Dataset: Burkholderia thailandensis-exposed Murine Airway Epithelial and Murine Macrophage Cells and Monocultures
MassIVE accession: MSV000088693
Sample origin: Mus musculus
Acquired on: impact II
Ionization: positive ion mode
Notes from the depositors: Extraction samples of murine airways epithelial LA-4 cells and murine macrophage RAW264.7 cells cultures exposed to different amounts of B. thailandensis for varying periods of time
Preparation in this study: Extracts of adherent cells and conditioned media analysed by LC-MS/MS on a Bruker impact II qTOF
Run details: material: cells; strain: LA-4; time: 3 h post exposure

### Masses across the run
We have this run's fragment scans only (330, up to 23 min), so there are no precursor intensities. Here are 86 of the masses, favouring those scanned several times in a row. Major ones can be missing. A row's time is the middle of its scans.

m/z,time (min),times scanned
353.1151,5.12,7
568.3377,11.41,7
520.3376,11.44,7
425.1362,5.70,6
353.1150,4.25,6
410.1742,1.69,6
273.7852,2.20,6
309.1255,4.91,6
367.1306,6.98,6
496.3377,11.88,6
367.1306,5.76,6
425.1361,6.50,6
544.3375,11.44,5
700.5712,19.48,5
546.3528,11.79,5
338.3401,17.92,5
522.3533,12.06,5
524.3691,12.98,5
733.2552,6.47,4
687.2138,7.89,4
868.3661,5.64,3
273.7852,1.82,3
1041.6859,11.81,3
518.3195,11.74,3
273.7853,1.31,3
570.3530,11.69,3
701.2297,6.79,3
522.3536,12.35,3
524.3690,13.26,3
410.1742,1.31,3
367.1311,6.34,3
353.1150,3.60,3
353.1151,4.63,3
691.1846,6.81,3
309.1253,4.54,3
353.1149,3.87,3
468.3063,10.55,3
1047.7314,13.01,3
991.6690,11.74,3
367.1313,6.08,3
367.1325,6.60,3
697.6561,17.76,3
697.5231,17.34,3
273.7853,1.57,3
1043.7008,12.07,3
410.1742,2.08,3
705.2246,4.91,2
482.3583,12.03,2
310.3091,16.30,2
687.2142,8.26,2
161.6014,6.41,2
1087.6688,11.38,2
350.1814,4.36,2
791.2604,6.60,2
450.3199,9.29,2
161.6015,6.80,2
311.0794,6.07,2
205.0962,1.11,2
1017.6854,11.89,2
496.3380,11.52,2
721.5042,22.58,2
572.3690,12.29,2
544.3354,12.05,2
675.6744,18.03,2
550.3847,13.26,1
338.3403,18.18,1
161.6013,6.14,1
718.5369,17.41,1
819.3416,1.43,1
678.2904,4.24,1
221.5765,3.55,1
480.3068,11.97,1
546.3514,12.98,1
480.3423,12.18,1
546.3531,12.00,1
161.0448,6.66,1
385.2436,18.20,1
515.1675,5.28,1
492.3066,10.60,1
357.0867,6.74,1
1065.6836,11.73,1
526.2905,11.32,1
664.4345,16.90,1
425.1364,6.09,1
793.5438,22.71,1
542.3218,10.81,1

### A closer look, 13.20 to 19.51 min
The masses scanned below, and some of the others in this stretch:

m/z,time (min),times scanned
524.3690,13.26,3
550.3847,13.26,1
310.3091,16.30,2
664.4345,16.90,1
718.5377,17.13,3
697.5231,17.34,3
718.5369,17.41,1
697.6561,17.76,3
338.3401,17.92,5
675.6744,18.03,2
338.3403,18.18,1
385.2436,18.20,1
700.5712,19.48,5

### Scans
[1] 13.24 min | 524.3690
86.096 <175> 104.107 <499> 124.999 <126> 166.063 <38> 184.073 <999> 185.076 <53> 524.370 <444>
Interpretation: Lipid: LPC 18:0 (C26H54NO7P, [M+H]+).
Assigned peaks: 524.370 = precursor | 124.999 = C2H6O4P+ | 104.107 = C5H14NO+ | 86.096 = C5H12N+

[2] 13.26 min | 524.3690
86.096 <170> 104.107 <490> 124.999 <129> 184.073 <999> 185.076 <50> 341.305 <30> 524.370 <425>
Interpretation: LPC 18:0, C26H54NO7P, [M+H]+; lysophosphatidylcholine by its class-specific fragments.
Assigned peaks: 524.370 = precursor | 124.999 = C2H6O4P+ | 104.107 = C5H14NO+ | 86.096 = C5H12N+

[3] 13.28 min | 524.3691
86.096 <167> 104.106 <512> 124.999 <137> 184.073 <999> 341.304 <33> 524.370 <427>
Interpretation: lysophosphatidylcholine; LPC 18:0; C26H54NO7P; [M+H]+.
Assigned peaks: 524.370 = precursor | 124.999 = C2H6O4P+ | 104.106 = C5H14NO+ | 86.096 = C5H12N+

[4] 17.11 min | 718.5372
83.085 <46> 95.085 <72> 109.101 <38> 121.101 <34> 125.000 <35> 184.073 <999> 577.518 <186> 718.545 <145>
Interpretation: Composition C39H77NO8P+; not identified further.
Assigned peaks: 577.518 = C37H69O4+ | 95.085 = C7H11+ | 83.085 = C6H11+

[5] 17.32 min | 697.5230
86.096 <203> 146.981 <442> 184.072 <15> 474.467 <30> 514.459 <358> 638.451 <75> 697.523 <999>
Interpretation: Lipid SM 32:1;O2 (C37H75N2O6P, [M+Na]+); chains and positions are not fixed.
Assigned peaks: 697.523 = precursor | 638.451 = C34H66NNaO6P+ (loss of C3H9N) | 474.467 = C32H60NO+ | 146.981 = C2H5NaO4P+ | 86.096 = C5H12N+

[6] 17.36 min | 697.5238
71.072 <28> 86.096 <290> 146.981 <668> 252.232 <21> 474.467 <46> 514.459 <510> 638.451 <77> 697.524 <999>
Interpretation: Lipid SM 32:1;O2 (C37H75N2O6P, [M+Na]+); chains and positions are not fixed.
Assigned peaks: 697.524 = precursor | 638.451 = C34H66NNaO6P+ (loss of C3H9N) | 146.981 = C2H5NaO4P+ | 86.096 = C5H12N+

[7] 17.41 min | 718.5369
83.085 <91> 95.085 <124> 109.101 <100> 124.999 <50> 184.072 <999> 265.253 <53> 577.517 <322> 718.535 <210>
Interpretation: Composition C39H77NO8P+; not identified further.
Assigned peaks: 718.535 = precursor | 577.517 = C37H69O4+ | 124.999 = C2H6O4P+ | 109.101 = C8H13+ | 95.085 = C7H11+ | 83.085 = C6H11+

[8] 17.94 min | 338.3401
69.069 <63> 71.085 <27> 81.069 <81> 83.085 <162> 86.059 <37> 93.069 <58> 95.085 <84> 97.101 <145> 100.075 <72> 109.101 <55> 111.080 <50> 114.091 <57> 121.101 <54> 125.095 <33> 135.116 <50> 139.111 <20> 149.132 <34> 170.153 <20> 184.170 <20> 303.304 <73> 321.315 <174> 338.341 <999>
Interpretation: Level 3: C22H43NO | [M+H]+ | FA 22:1 amide or isomer. Double-bond position and branching are not determined.
Assigned peaks: 338.341 = precursor | 321.315 = C22H41O+ (loss of NH3) | 303.304 = C22H39+ (loss of H2O + NH3) | 184.170 = C11H22NO+ | 170.153 = C10H20NO+ | 149.132 = C11H17+ | 139.111 = C9H15O+ | 135.116 = C10H15+ | 125.095 = C8H13O+ | 121.101 = C9H13+ | 114.091 = C6H12NO+ | 111.080 = C7H11O+ | 109.101 = C8H13+ | 100.075 = C5H10NO+ | 97.101 = C7H13+ | 95.085 = C7H11+ | 93.069 = C7H9+ | 86.059 = C4H8NO+ | 83.085 = C6H11+ | 81.069 = C6H9+ | 71.085 = C5H11+ | 69.069 = C5H9+

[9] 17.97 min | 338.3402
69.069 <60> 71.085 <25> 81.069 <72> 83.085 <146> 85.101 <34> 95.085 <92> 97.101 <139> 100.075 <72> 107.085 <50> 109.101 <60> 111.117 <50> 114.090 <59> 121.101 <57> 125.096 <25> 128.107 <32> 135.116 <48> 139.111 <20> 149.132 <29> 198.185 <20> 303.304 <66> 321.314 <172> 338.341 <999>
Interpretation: C22H43NO, [M+H]+: FA 22:1 amide or an isomer (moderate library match). (fatty acid amide).
Assigned peaks: 338.341 = precursor | 321.314 = C22H41O+ (loss of NH3) | 303.304 = C22H39+ (loss of H2O + NH3) | 198.185 = C12H24NO+ | 149.132 = C11H17+ | 139.111 = C9H15O+ | 135.116 = C10H15+ | 128.107 = C7H14NO+ | 125.096 = C8H13O+ | 121.101 = C9H13+ | 114.090 = C6H12NO+ | 111.117 = C8H15+ | 109.101 = C8H13+ | 107.085 = C8H11+ | 100.075 = C5H10NO+ | 97.101 = C7H13+ | 95.085 = C7H11+ | 85.101 = C6H13+ | 83.085 = C6H11+ | 81.069 = C6H9+ | 71.085 = C5H11+ | 69.069 = C5H9+

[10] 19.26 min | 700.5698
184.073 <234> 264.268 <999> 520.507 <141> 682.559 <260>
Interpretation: Lipid HexCer 34:1;O2 (C40H77NO8, [M+H]+); chains and positions are not fixed.
Assigned peaks: 682.559 = C40H76NO7+ (loss of H2O) | 520.507 = C34H66NO2+ | 264.268 = C18H34N+

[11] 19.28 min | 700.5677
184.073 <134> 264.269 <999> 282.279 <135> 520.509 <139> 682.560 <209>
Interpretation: Lipid: HexCer 18:1;O2/16:0 (C40H77NO8, [M+H]+).
Assigned peaks: 682.560 = C40H76NO7+ (loss of H2O)

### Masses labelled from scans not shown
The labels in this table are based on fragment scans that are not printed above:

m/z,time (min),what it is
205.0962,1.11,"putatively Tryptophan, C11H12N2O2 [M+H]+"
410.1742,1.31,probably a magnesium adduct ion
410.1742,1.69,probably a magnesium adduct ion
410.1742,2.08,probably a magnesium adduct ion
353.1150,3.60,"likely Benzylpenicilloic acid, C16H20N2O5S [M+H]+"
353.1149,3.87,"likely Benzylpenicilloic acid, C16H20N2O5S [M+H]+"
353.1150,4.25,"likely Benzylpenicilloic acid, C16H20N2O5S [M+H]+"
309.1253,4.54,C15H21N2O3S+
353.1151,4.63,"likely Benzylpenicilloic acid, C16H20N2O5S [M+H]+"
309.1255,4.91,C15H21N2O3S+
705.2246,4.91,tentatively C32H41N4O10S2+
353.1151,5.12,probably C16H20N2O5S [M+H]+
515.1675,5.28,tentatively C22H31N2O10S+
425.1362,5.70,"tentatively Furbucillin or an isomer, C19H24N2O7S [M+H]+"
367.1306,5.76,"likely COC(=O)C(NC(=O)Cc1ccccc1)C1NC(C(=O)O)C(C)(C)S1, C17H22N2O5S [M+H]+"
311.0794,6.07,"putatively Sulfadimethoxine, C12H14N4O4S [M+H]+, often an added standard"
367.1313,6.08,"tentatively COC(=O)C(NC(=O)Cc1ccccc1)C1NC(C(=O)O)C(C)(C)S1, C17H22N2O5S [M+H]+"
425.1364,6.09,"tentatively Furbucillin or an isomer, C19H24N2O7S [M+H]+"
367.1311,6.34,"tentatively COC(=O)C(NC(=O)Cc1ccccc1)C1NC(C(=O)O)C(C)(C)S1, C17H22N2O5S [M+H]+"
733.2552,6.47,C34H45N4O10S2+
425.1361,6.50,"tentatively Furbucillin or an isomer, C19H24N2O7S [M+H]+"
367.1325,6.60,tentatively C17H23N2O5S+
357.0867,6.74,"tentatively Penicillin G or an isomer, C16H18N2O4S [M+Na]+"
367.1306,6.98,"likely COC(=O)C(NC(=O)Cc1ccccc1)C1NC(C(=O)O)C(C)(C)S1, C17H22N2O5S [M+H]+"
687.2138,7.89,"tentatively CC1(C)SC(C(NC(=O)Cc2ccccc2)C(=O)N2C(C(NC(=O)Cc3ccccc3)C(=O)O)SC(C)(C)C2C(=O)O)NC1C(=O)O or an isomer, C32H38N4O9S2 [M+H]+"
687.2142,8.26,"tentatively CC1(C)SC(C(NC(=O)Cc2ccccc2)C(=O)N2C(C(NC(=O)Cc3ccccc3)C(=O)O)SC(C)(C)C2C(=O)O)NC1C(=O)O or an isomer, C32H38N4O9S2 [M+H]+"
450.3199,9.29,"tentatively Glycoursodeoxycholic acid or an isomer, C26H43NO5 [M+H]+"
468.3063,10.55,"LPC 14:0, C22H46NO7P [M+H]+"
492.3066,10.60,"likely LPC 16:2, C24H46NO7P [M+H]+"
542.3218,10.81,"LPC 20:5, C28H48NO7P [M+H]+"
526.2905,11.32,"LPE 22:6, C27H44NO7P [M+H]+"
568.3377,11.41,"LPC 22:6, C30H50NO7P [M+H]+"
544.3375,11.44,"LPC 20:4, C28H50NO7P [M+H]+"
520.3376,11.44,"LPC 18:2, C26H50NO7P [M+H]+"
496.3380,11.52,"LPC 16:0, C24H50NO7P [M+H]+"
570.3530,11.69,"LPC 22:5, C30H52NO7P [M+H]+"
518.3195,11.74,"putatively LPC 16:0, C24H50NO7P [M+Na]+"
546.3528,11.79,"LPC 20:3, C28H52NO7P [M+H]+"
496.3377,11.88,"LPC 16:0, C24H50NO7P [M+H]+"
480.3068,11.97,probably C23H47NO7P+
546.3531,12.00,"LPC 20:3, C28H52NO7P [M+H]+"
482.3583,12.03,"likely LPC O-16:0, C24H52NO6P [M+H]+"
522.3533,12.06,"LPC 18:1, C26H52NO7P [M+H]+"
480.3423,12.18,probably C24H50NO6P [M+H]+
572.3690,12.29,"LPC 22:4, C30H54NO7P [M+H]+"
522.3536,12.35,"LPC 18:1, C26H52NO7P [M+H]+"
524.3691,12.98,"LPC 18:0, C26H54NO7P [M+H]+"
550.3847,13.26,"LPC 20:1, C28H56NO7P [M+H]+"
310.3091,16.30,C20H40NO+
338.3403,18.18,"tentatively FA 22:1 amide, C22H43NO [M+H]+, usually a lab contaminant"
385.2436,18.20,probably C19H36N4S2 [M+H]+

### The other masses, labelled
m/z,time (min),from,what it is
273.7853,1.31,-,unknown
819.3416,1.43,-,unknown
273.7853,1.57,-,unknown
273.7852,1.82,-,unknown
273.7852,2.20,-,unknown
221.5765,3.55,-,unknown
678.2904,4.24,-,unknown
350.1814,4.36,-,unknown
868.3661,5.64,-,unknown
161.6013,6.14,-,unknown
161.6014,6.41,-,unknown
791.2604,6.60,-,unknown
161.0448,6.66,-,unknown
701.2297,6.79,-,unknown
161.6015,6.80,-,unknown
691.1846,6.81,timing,probably [2M+Na]+ of the molecule that gives 357.0867 (tentatively Penicillin G or an isomer)
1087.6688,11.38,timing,probably [2M+H]+ of the molecule that gives 544.3375 (LPC 20:4)
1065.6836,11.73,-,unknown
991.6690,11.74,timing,probably [2M+H]+ of the molecule that gives 518.3195 (putatively LPC 16:0)
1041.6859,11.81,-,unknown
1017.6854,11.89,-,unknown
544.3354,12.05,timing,probably [M+Na]+ of the molecule that gives 522.3533 (LPC 18:1)
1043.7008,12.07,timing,probably [2M+H]+ of the molecule that gives 522.3533 (LPC 18:1)
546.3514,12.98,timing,probably [M+Na]+ of the molecule that gives 524.3691 (LPC 18:0)
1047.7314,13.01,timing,probably [2M+H]+ of the molecule that gives 524.3691 (LPC 18:0)
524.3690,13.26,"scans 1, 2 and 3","LPC 18:0, C26H54NO7P [M+H]+"
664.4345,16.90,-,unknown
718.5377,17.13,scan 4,C39H77NO8P+
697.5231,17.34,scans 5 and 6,"SM 32:1;O2, C37H75N2O6P [M+Na]+"
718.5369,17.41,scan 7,C39H77NO8P+
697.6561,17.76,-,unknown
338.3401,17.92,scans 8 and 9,"tentatively FA 22:1 amide or an isomer, C22H43NO [M+H]+, usually a lab contaminant"
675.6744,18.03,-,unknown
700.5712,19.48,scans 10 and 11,"HexCer 34:1;O2, C40H77NO8 [M+H]+"
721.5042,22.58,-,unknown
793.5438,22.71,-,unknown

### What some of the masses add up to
- At 6.74 min, 2 masses probably come from one molecule, tentatively Penicillin G or an isomer (C16H18N2O4S): 357.0867 [M+Na]+ and 691.1846 [2M+Na]+.
- At 11.44 min, 2 masses probably come from one molecule, LPC 20:4 (C28H50NO7P): 544.3375 [M+H]+ and 1087.6688 [2M+H]+.
- At 11.74 min, 2 masses probably come from one molecule, putatively LPC 16:0 (C24H50NO7P): 518.3195 [M+Na]+ and 991.6690 [2M+H]+.
- At 12.06 min, 3 masses probably come from one molecule, LPC 18:1 (C26H52NO7P): 522.3533 [M+H]+, 544.3354 [M+Na]+ and 1043.7008 [2M+H]+.
- At 12.98 min, 3 masses probably come from one molecule, LPC 18:0 (C26H54NO7P): 524.3691 [M+H]+, 546.3514 [M+Na]+ and 1047.7314 [2M+H]+.